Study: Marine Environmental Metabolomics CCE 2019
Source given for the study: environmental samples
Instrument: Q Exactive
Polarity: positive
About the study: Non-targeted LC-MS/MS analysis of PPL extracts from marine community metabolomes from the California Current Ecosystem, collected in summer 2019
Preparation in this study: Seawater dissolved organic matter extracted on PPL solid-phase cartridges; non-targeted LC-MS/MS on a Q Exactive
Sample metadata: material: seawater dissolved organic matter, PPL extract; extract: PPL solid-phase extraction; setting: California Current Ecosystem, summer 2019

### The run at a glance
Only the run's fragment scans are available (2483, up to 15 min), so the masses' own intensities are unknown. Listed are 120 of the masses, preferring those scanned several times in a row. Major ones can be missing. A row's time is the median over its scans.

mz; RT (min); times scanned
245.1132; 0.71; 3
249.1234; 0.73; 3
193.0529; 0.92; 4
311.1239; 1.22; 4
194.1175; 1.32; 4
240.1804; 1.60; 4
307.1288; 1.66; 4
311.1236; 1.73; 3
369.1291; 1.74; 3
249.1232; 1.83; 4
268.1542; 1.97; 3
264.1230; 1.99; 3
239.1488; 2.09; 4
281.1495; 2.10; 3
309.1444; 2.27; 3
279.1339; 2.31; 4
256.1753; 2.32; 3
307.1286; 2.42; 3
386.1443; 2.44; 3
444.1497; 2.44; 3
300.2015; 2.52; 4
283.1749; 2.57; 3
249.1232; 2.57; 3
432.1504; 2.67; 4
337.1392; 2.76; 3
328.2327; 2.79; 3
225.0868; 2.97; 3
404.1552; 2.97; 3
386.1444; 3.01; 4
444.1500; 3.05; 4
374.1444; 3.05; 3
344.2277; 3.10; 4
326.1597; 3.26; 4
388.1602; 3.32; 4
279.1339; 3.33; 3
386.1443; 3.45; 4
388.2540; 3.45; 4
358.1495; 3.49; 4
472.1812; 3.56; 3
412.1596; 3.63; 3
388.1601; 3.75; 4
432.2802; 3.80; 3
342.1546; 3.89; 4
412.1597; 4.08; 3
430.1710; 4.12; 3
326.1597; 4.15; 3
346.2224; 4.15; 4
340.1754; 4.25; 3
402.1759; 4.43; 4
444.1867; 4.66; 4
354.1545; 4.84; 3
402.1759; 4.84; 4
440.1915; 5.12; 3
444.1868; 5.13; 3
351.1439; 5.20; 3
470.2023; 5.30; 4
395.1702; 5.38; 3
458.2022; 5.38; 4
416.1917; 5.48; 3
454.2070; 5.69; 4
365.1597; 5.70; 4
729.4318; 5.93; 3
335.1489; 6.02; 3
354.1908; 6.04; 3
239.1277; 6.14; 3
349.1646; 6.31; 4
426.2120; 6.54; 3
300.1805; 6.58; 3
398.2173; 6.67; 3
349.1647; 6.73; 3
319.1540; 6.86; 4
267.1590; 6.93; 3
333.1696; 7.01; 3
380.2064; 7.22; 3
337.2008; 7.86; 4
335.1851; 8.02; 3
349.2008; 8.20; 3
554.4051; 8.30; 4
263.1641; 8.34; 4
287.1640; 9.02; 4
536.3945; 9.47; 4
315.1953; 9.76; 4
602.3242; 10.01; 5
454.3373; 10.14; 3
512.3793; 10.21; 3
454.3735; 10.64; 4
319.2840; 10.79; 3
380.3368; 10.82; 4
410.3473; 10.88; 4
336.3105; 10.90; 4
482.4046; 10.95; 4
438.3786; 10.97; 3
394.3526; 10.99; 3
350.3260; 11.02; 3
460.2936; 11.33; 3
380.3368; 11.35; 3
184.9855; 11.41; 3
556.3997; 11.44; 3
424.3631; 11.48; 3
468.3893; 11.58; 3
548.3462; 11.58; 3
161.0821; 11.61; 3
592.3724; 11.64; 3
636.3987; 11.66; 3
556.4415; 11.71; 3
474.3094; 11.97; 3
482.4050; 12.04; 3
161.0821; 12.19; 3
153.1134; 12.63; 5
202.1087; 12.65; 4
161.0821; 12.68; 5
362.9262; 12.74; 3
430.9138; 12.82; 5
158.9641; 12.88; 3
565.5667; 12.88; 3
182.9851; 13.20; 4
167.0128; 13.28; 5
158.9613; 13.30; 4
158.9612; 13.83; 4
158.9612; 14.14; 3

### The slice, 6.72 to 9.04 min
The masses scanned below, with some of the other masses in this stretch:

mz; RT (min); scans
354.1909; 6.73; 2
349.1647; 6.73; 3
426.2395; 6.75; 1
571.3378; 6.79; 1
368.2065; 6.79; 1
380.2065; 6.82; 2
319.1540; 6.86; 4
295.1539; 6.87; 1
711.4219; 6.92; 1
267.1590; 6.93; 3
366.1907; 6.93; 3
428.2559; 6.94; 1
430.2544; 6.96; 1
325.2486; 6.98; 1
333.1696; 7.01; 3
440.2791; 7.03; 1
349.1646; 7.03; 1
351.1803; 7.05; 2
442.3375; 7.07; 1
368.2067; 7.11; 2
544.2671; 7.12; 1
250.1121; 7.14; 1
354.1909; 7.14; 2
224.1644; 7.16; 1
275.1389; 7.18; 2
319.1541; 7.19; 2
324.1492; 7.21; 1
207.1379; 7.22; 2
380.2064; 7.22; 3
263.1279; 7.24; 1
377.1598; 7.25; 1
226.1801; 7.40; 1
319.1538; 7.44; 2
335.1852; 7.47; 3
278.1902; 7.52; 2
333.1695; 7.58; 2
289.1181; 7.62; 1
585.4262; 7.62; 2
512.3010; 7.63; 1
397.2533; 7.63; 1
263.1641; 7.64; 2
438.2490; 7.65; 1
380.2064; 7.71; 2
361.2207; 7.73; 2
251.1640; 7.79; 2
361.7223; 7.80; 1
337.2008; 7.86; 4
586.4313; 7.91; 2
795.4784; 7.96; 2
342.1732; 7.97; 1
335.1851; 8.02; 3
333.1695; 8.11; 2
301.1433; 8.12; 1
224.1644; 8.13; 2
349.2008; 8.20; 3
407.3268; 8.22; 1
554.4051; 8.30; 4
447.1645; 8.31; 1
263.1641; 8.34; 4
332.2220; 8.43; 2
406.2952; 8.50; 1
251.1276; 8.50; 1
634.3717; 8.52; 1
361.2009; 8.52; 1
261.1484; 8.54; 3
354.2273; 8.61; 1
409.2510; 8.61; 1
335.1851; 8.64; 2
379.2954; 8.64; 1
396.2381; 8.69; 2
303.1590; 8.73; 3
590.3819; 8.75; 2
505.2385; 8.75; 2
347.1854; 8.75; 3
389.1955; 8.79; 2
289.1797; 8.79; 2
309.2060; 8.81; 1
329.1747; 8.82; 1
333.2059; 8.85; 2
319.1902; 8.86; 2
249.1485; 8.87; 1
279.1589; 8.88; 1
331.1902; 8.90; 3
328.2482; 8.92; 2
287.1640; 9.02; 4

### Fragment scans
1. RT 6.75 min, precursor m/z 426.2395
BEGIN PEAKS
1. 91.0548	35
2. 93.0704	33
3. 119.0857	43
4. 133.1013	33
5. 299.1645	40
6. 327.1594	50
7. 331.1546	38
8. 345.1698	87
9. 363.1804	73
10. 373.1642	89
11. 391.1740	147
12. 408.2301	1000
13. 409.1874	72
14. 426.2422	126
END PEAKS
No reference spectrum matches. Formula candidates: C22H37NO5P+, score 0.81; C24H32N3O4+, score 0.14. The first would be C22H36NO5P as [M+H]+. Under C22H37NO5P+: fragments: 408.2301 C22H35NO4P+, 119.0857 C9H11+. Neutral losses: H2O to 408.2301.

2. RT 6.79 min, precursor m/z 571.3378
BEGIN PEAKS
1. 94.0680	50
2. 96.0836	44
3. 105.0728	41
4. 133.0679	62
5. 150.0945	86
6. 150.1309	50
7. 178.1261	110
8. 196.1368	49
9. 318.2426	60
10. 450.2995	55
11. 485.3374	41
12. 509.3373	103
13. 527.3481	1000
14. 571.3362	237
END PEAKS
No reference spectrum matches. Formula candidates: C32H47N2O7+, score 0.23. Neutral losses: CO2 to 527.3481.

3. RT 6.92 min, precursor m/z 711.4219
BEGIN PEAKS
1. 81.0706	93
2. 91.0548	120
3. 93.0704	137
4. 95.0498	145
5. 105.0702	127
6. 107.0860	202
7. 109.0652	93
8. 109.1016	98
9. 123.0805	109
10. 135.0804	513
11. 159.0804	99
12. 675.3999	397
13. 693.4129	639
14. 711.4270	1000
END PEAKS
Tentative composition C40H59N2O9+.
Assigned peaks:
  81.0706 = C6H9+
  91.0548 = C7H7+
  93.0704 = C7H9+
  95.0498 = C6H7O+
  105.0702 = C8H9+
  107.0860 = C8H11+
  109.0652 = C7H9O+
  109.1016 = C8H13+
  123.0805 = C8H11O+
  135.0804 = C9H11O+
  159.0804 = C11H11O+
  675.3999 = C40H55N2O7+
  693.4129 = C40H57N2O8+
  711.4270 = C40H59N2O9+ precursor

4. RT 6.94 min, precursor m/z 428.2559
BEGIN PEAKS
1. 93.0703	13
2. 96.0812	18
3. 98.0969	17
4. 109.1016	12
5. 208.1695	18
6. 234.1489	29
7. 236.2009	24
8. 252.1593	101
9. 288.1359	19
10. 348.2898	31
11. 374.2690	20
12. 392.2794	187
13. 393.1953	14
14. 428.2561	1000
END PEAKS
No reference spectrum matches. No formula scored well. Neutral losses: HCl to 392.2794, HPO3 to 348.2898. By mass alone: 109.1016 C8H13+, 98.0969 C6H12N+, 96.0812 C6H10N+, 93.0703 C7H9+.

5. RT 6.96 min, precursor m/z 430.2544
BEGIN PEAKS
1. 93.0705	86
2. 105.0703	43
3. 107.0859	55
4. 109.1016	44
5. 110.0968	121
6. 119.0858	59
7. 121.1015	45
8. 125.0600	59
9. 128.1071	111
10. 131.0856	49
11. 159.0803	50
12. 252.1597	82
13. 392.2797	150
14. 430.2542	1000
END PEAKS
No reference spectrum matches. No formula scored well. By mass alone: 159.0803 C11H11O+, 131.0856 C10H11+, 128.1071 C7H14NO+, 125.0600 C7H9O2+, 121.1015 C9H13+, 119.0858 C9H11+, 110.0968 C7H12N+, 109.1016 C8H13+, 107.0859 C8H11+, 105.0703 C8H9+, 93.0705 C7H9+.

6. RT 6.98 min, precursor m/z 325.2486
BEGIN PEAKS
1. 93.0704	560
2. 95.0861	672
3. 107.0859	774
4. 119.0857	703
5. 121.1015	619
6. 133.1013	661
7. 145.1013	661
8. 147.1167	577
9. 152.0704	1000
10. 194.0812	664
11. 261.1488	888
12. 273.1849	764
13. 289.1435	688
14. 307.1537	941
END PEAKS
Tentative composition C18H33N2O3+. This spectrum alone may not be enough to confirm it.
Assigned peaks:
  93.0704 = C7H9+
  95.0861 = C7H11+
  107.0859 = C8H11+
  119.0857 = C9H11+
  121.1015 = C9H13+
  147.1167 = C11H15+
  152.0704 = C8H10NO2+

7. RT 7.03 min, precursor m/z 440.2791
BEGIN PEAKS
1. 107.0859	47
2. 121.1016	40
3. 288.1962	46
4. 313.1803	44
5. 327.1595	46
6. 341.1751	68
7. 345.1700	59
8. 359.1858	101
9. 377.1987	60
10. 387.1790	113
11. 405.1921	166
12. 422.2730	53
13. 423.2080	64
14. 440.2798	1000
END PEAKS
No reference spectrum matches. No formula scored well. By mass alone: 121.1016 C9H13+, 107.0859 C8H11+.

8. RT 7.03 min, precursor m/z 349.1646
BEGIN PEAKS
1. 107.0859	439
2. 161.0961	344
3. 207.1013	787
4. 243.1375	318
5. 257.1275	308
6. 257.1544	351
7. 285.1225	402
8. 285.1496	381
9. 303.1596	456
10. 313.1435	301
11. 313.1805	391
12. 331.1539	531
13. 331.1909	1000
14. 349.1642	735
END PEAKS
Likely formula C19H24O6 ([M+H]+, ion C19H25O6+).
Assigned peaks:
  107.0859 = C8H11+
  161.0961 = C11H13O+
  207.1013 = C12H15O3+
  257.1544 = C17H21O2+
  285.1496 = C18H21O3+
  303.1596 = C18H23O4+
  313.1435 = C19H21O4+
  331.1539 = C19H23O5+
  349.1642 = C19H25O6+ precursor

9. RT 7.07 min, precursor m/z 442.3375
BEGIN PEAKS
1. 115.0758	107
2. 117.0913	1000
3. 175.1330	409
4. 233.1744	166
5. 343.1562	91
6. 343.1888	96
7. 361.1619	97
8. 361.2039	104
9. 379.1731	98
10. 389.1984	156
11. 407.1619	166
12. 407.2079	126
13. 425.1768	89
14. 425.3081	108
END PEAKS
Likely PPG (7), CC(O)COC(C)COC(C)COC(C)COC(C)COC(C)COC(C)CO or a close isomer (C21H44O8, [M+NH4]+). A better scan would help confirm this.
Structure candidates for C21H44O8 [M+NH4]+, most likely first:
  PPG (7), CC(O)COC(C)COC(C)COC(C)COC(C)COC(C)COC(C)CO: 0.33
  other: 0.67
Assigned peaks:
  115.0758 = C6H11O2+
  117.0913 = C6H13O2+
  175.1330 = C9H19O3+
  233.1744 = C12H25O4+

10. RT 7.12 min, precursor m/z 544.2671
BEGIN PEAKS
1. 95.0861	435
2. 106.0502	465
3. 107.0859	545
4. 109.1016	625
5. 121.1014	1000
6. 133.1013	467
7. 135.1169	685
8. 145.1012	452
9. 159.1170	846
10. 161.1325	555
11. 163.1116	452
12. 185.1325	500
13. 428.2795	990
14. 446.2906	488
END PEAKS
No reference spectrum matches. No formula scored well. Neutral losses: H3PO4 to 446.2906. By mass alone: 161.1325 C12H17+, 159.1170 C12H15+, 135.1169 C10H15+, 121.1014 C9H13+, 109.1016 C8H13+, 107.0859 C8H11+, 106.0502 C3H8NO3+, 95.0861 C7H11+.

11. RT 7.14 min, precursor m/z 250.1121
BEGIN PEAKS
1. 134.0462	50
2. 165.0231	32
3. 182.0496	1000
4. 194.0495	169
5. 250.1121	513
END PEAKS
[M+H]+ of C11H15N5S; best candidate, uncertain: N-(3-methylbut-2-enyl)-2-methylsulfanyl-7H-purin-6-amine, CSc1nc(NCC=C(C)C)c2[nH]cnc2n1.
Structure candidates for C11H15N5S [M+H]+, most likely first:
  N-(3-methylbut-2-enyl)-2-methylsulfanyl-7H-purin-6-amine, CSc1nc(NCC=C(C)C)c2[nH]cnc2n1: 0.61
  other: 0.39
Assigned peaks:
  134.0462 = C5H4N5+
  182.0496 = C6H8N5S+
  194.0495 = C7H8N5S+
  250.1121 = C11H16N5S+ precursor

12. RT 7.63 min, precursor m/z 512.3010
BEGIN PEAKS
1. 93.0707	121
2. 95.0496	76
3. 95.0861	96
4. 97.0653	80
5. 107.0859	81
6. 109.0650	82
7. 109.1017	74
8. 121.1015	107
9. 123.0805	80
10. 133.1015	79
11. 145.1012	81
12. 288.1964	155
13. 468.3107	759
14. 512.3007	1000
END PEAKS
Tentative composition C30H42NO6+.
Structure candidates for C30H38O6 [M+NH4]+, most likely first:
  Dysobinin, CC(=O)OC1C2C(C)(C)C(=O)C=CC2(C)C2CCC3(C)C(=CCC3c3ccoc3)C2(C)C1OC(C)=O: 0.18
  other: 0.82
Assigned peaks:
  93.0707 = C7H9+
  95.0496 = C6H7O+
  95.0861 = C7H11+
  97.0653 = C6H9O+
  107.0859 = C8H11+
  109.0650 = C7H9O+
  109.1017 = C8H13+
  121.1015 = C9H13+
  123.0805 = C8H11O+
  288.1964 = C18H26NO2+
  468.3107 = C29H42NO4+
  512.3007 = C30H42NO6+ precursor

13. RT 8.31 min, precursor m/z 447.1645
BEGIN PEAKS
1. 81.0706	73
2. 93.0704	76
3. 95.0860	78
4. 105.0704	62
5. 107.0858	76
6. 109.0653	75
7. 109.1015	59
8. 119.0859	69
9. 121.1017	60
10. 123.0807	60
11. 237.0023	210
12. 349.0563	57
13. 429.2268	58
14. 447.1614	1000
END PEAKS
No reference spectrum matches. No formula scored well. By mass alone: 123.0807 C8H11O+, 121.1017 C9H13+, 119.0859 C9H11+, 109.1015 C8H13+, 109.0653 C7H9O+, 107.0858 C8H11+, 105.0704 C8H9+, 95.0860 C7H11+, 93.0704 C7H9+, 81.0706 C6H9+.

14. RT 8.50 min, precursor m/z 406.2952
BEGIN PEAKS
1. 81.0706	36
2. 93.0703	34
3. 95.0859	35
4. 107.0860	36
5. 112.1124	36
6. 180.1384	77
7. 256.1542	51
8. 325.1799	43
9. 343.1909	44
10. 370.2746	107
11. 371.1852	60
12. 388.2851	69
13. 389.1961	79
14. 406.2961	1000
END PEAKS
Ion formula C24H40NO4+; adduct and structure open.
Assigned peaks:
  81.0706 = C6H9+
  93.0703 = C7H9+
  95.0859 = C7H11+
  107.0860 = C8H11+
  112.1124 = C7H14N+
  180.1384 = C11H18NO+
  256.1542 = C13H22NO4+
  370.2746 = C24H36NO2+
  388.2851 = C24H38NO3+
  406.2961 = C24H40NO4+ precursor

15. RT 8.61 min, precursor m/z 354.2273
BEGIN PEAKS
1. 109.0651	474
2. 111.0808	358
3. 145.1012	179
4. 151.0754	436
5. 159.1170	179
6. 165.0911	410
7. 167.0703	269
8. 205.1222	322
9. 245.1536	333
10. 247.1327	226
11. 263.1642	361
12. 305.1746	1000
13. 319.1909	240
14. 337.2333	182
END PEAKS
Ion formula C19H32NO5+; adduct and structure open.
Assigned peaks:
  109.0651 = C7H9O+
  111.0808 = C7H11O+
  151.0754 = C9H11O2+
  159.1170 = C12H15+
  165.0911 = C10H13O2+
  167.0703 = C9H11O3+
  205.1222 = C13H17O2+
  245.1536 = C16H21O2+
  263.1642 = C16H23O3+
  305.1746 = C18H25O4+
  319.1909 = C19H27O4+

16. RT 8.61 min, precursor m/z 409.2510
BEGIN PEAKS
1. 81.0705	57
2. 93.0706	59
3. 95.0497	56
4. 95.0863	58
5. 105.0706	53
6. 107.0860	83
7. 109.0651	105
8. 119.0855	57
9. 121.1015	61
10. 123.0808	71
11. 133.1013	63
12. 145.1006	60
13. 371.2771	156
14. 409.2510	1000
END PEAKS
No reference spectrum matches. No formula scored well. By mass alone: 123.0808 C8H11O+, 121.1015 C9H13+, 119.0855 C9H11+, 109.0651 C7H9O+, 107.0860 C8H11+, 105.0706 C8H9+, 95.0497 C6H7O+, 93.0706 C7H9+, 81.0705 C6H9+.

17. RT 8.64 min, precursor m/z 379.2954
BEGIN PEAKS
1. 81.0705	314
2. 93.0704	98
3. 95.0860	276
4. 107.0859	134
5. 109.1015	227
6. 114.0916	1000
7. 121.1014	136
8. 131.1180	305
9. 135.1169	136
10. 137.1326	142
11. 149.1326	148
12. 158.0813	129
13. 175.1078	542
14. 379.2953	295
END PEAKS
Likely formula C22H38N2O3 ([M+H]+, ion C22H39N2O3+).
Assigned peaks:
  81.0705 = C6H9+
  93.0704 = C7H9+
  95.0860 = C7H11+
  107.0859 = C8H11+
  109.1015 = C8H13+
  114.0916 = C6H12NO+
  121.1014 = C9H13+
  131.1180 = C6H15N2O+
  135.1169 = C10H15+
  137.1326 = C10H17+
  149.1326 = C11H17+
  158.0813 = C7H12NO3+
  175.1078 = C7H15N2O3+
  379.2953 = C22H39N2O3+ precursor

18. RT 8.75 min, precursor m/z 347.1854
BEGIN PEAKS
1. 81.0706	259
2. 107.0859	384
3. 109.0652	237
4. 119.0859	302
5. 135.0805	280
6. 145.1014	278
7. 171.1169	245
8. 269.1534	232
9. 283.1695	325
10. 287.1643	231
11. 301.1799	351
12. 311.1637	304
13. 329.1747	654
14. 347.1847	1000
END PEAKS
Ion formula C20H27O5+; adduct and structure open.
Assigned peaks:
  81.0706 = C6H9+
  107.0859 = C8H11+
  109.0652 = C7H9O+
  119.0859 = C9H11+
  135.0805 = C9H11O+
  171.1169 = C13H15+
  269.1534 = C18H21O2+
  283.1695 = C19H23O2+
  287.1643 = C18H23O3+
  301.1799 = C19H25O3+
  329.1747 = C20H25O4+
  347.1847 = C20H27O5+ precursor

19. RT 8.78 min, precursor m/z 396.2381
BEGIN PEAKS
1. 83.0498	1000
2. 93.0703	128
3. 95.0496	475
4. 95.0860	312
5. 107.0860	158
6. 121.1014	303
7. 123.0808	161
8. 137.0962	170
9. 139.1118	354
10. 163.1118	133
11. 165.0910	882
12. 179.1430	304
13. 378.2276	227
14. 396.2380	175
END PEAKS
Ion formula C21H34NO6+; adduct and structure open.
Assigned peaks:
  83.0498 = C5H7O+
  93.0703 = C7H9+
  95.0496 = C6H7O+
  95.0860 = C7H11+
  107.0860 = C8H11+
  121.1014 = C9H13+
  123.0808 = C8H11O+
  137.0962 = C9H13O+
  139.1118 = C9H15O+
  163.1118 = C11H15O+
  165.0910 = C10H13O2+
  179.1430 = C12H19O+
  378.2276 = C21H32NO5+
  396.2380 = C21H34NO6+ precursor

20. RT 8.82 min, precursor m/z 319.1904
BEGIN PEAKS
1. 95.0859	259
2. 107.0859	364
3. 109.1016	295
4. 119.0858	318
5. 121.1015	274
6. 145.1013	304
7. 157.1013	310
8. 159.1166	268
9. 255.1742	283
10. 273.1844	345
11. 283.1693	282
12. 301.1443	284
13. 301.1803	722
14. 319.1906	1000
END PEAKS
Ion formula C19H27O4+; adduct and structure open.
Assigned peaks:
  95.0859 = C7H11+
  107.0859 = C8H11+
  109.1016 = C8H13+
  119.0858 = C9H11+
  121.1015 = C9H13+
  157.1013 = C12H13+
  159.1166 = C12H15+
  255.1742 = C18H23O+
  283.1693 = C19H23O2+
  301.1803 = C19H25O3+
  319.1906 = C19H27O4+ precursor

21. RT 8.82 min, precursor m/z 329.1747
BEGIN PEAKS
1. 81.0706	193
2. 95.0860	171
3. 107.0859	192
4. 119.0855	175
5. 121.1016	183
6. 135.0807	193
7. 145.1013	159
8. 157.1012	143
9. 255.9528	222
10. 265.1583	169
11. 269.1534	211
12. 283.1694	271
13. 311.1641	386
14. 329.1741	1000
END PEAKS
Ion formula C20H25O4+; adduct and structure open.
Assigned peaks:
  81.0706 = C6H9+
  95.0860 = C7H11+
  107.0859 = C8H11+
  119.0855 = C9H11+
  121.1016 = C9H13+
  135.0807 = C9H11O+
  157.1012 = C12H13+
  265.1583 = C19H21O+
  269.1534 = C18H21O2+
  283.1694 = C19H23O2+
  311.1641 = C20H23O3+
  329.1741 = C20H25O4+ precursor

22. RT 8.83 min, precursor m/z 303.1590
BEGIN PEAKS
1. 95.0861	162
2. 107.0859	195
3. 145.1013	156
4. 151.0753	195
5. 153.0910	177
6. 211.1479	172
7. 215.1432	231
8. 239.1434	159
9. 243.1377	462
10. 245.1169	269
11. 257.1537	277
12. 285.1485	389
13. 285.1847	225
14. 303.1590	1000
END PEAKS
Ion formula C18H23O4+; adduct and structure open.
Assigned peaks:
  95.0861 = C7H11+
  107.0859 = C8H11+
  151.0753 = C9H11O2+
  153.0910 = C9H13O2+
  211.1479 = C16H19+
  215.1432 = C15H19O+
  239.1434 = C17H19O+
  243.1377 = C16H19O2+
  245.1169 = C15H17O3+
  257.1537 = C17H21O2+
  285.1485 = C18H21O3+
  303.1590 = C18H23O4+ precursor

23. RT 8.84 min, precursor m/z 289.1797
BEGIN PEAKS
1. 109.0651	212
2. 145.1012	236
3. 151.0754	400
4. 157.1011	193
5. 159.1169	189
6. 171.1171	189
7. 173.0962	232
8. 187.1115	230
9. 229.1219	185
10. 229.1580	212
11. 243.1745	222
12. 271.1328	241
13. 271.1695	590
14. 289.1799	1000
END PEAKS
Ion formula C18H25O3+; adduct and structure open.
Assigned peaks:
  109.0651 = C7H9O+
  151.0754 = C9H11O2+
  157.1011 = C12H13+
  159.1169 = C12H15+
  171.1171 = C13H15+
  173.0962 = C12H13O+
  187.1115 = C13H15O+
  229.1219 = C15H17O2+
  243.1745 = C17H23O+
  271.1695 = C18H23O2+
  289.1799 = C18H25O3+ precursor

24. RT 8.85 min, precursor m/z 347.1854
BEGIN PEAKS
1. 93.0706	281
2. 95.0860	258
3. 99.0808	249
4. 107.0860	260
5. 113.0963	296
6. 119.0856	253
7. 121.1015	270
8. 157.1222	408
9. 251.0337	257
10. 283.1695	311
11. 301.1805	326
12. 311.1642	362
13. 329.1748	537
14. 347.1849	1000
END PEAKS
Ion formula C20H27O5+; adduct and structure open.
Assigned peaks:
  93.0706 = C7H9+
  95.0860 = C7H11+
  99.0808 = C6H11O+
  107.0860 = C8H11+
  113.0963 = C7H13O+
  119.0856 = C9H11+
  121.1015 = C9H13+
  157.1222 = C9H17O2+
  283.1695 = C19H23O2+
  301.1805 = C19H25O3+
  311.1642 = C20H23O3+
  329.1748 = C20H25O4+
  347.1849 = C20H27O5+ precursor

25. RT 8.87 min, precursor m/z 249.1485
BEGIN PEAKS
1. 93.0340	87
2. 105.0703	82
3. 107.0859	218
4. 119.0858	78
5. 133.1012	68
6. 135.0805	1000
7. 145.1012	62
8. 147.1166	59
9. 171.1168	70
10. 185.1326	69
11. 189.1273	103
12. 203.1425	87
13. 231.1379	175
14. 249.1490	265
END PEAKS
Ion formula C15H21O3+; adduct and structure open. Likely class: Prenol lipids.
Assigned peaks:
  93.0340 = C6H5O+
  105.0703 = C8H9+
  107.0859 = C8H11+
  119.0858 = C9H11+
  135.0805 = C9H11O+
  147.1166 = C11H15+
  171.1168 = C13H15+
  185.1326 = C14H17+
  189.1273 = C13H17O+
  203.1425 = C14H19O+
  231.1379 = C15H19O2+
  249.1490 = C15H21O3+ precursor

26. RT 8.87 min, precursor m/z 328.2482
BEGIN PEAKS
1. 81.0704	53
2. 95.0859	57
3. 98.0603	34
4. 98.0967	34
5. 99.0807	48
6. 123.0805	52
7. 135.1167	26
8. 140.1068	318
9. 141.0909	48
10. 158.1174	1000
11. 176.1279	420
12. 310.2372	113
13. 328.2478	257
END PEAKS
[M+H]+ of C18H33NO4; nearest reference CC(C)CC1NC(=O)CCCCCCCC(C)OC(=O)CC1O, or a close isomer.
Assigned peaks:
  123.0805 = C8H11O+
  135.1167 = C10H15+
  140.1068 = C8H14NO+
  158.1174 = C8H16NO2+
  176.1279 = C8H18NO3+
  328.2478 = C18H34NO4+ precursor

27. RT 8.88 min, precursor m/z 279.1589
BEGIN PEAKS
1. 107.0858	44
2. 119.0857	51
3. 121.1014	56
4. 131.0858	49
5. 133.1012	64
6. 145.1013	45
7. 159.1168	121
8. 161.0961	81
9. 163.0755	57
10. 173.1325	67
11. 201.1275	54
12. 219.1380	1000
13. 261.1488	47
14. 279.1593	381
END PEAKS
Likely formula C16H22O4 ([M+H]+, ion C16H23O4+).
Assigned peaks:
  107.0858 = C8H11+
  119.0857 = C9H11+
  121.1014 = C9H13+
  131.0858 = C10H11+
  159.1168 = C12H15+
  161.0961 = C11H13O+
  163.0755 = C10H11O2+
  173.1325 = C13H17+
  201.1275 = C14H17O+
  219.1380 = C14H19O2+
  261.1488 = C16H21O3+
  279.1593 = C16H23O4+ precursor

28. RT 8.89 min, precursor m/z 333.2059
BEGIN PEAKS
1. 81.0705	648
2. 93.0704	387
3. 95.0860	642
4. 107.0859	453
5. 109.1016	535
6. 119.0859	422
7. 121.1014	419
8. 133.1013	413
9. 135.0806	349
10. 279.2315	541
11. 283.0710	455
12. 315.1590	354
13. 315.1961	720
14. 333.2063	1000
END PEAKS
Ion formula C20H29O4+; adduct and structure open.
Assigned peaks:
  81.0705 = C6H9+
  93.0704 = C7H9+
  95.0860 = C7H11+
  107.0859 = C8H11+
  109.1016 = C8H13+
  119.0859 = C9H11+
  121.1014 = C9H13+
  135.0806 = C9H11O+
  315.1961 = C20H27O3+
  333.2063 = C20H29O4+ precursor

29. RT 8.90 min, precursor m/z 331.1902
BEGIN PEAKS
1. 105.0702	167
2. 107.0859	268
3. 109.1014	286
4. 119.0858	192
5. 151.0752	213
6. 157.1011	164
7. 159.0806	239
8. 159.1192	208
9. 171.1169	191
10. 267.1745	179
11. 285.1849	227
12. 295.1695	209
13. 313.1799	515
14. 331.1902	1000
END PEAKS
Ion formula C20H27O4+; adduct and structure open.
Assigned peaks:
  105.0702 = C8H9+
  107.0859 = C8H11+
  109.1014 = C8H13+
  119.0858 = C9H11+
  151.0752 = C9H11O2+
  157.1011 = C12H13+
  159.0806 = C11H11O+
  171.1169 = C13H15+
  267.1745 = C19H23O+
  285.1849 = C19H25O2+
  295.1695 = C20H23O2+
  313.1799 = C20H25O3+
  331.1902 = C20H27O4+ precursor

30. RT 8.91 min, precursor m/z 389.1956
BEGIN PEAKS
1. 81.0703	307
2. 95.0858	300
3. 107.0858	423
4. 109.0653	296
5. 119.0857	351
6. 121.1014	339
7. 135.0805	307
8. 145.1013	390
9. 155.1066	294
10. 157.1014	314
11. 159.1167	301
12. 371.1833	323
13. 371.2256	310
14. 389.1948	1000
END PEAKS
Ion formula C22H29O6+; adduct and structure open.
Assigned peaks:
  81.0703 = C6H9+
  95.0858 = C7H11+
  107.0858 = C8H11+
  109.0653 = C7H9O+
  119.0857 = C9H11+
  121.1014 = C9H13+
  135.0805 = C9H11O+
  155.1066 = C9H15O2+
  157.1014 = C12H13+
  159.1167 = C12H15+
  389.1948 = C22H29O6+ precursor

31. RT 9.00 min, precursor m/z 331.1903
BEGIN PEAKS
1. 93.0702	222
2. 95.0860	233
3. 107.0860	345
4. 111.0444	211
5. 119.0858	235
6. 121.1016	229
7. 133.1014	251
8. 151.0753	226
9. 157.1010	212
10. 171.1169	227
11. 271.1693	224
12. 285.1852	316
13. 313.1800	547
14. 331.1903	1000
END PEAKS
Ion formula C20H27O4+; adduct and structure open.
Assigned peaks:
  93.0702 = C7H9+
  95.0860 = C7H11+
  107.0860 = C8H11+
  111.0444 = C6H7O2+
  119.0858 = C9H11+
  121.1016 = C9H13+
  151.0753 = C9H11O2+
  157.1010 = C12H13+
  171.1169 = C13H15+
  271.1693 = C18H23O2+
  285.1852 = C19H25O2+
  313.1800 = C20H25O3+
  331.1903 = C20H27O4+ precursor

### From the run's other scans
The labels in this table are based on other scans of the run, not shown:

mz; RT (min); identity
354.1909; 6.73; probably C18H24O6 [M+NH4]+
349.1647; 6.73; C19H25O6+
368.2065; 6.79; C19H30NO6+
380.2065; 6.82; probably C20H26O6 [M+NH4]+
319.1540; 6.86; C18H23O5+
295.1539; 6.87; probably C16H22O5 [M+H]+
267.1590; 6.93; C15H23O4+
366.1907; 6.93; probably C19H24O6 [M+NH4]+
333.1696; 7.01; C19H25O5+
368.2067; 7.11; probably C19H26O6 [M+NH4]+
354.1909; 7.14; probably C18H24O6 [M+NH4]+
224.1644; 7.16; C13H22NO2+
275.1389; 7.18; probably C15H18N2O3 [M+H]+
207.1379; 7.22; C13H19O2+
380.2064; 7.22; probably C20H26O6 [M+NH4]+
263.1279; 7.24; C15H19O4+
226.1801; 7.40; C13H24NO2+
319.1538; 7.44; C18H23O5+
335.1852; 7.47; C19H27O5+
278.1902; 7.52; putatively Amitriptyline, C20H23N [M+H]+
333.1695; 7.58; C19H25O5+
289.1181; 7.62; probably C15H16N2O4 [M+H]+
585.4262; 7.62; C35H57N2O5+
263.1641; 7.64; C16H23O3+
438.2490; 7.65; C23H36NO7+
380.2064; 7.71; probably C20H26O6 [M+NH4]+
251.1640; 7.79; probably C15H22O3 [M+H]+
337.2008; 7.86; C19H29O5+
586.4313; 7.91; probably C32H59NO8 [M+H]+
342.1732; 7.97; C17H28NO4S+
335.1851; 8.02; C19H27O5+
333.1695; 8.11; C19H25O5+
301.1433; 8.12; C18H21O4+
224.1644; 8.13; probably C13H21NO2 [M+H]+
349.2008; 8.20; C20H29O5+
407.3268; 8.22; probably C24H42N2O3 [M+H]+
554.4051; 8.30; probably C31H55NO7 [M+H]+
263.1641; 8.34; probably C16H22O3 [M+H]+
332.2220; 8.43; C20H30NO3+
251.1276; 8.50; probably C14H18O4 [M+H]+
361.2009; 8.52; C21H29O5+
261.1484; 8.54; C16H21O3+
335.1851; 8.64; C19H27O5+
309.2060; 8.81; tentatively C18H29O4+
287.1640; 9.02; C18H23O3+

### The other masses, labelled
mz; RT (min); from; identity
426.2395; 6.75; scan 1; no label
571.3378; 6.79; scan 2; no label
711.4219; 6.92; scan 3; tentatively C40H59N2O9+
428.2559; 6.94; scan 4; no label
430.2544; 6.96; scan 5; no label
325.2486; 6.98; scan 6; tentatively C18H33N2O3+
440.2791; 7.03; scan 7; no label
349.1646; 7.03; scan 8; probably C19H24O6 [M+H]+
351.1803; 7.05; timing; probably [M+H]+ of the molecule that gives 368.2067 (C19H26O6)
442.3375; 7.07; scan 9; likely PPG (7) or an isomer, C21H44O8 [M+NH4]+, usually a lab contaminant
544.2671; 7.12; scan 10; no label
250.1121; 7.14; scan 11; tentatively N-(3-methylbut-2-enyl)-2-methylsulfanyl-7H-purin-6-amine, C11H15N5S [M+H]+
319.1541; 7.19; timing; probably [M+H-H2O]+ of the molecule that gives 354.1909 (C18H24O6)
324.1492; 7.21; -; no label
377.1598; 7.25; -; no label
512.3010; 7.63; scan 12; tentatively C30H42NO6+
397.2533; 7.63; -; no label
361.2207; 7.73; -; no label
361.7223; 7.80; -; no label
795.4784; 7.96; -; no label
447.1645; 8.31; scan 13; no label
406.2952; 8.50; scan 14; C24H40NO4+
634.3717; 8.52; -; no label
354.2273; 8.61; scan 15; C19H32NO5+
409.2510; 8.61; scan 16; no label
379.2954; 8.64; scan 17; probably C22H38N2O3 [M+H]+
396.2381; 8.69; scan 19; C21H34NO6+
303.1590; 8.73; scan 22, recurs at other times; C18H23O4+ (perhaps background, or a peak's tail)
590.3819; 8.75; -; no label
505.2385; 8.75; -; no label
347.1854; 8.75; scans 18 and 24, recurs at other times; C20H27O5+ (perhaps background, or a peak's tail)
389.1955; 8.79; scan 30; C22H29O6+
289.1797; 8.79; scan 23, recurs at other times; C18H25O3+ (perhaps background, or a peak's tail)
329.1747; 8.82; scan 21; C20H25O4+
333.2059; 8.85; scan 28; C20H29O4+
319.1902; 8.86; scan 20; C19H27O4+
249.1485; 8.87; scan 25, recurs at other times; C15H21O3+ (perhaps background, or a peak's tail)
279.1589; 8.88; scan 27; probably C16H22O4 [M+H]+
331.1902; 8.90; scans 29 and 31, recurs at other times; C20H27O4+ (perhaps background, or a peak's tail)
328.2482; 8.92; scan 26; tentatively CC(C)CC1NC(=O)CCCCCCCC(C)OC(=O)CC1O or an isomer, C18H33NO4 [M+H]+

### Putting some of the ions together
- At 7.11 min, 2 masses probably come from one molecule, C19H26O6: 368.2067 [M+NH4]+ and 351.1803 [M+H]+.
- At 7.14 min, 2 masses probably come from one molecule, C18H24O6: 354.1909 [M+NH4]+ and 319.1541 [M+H-H2O]+.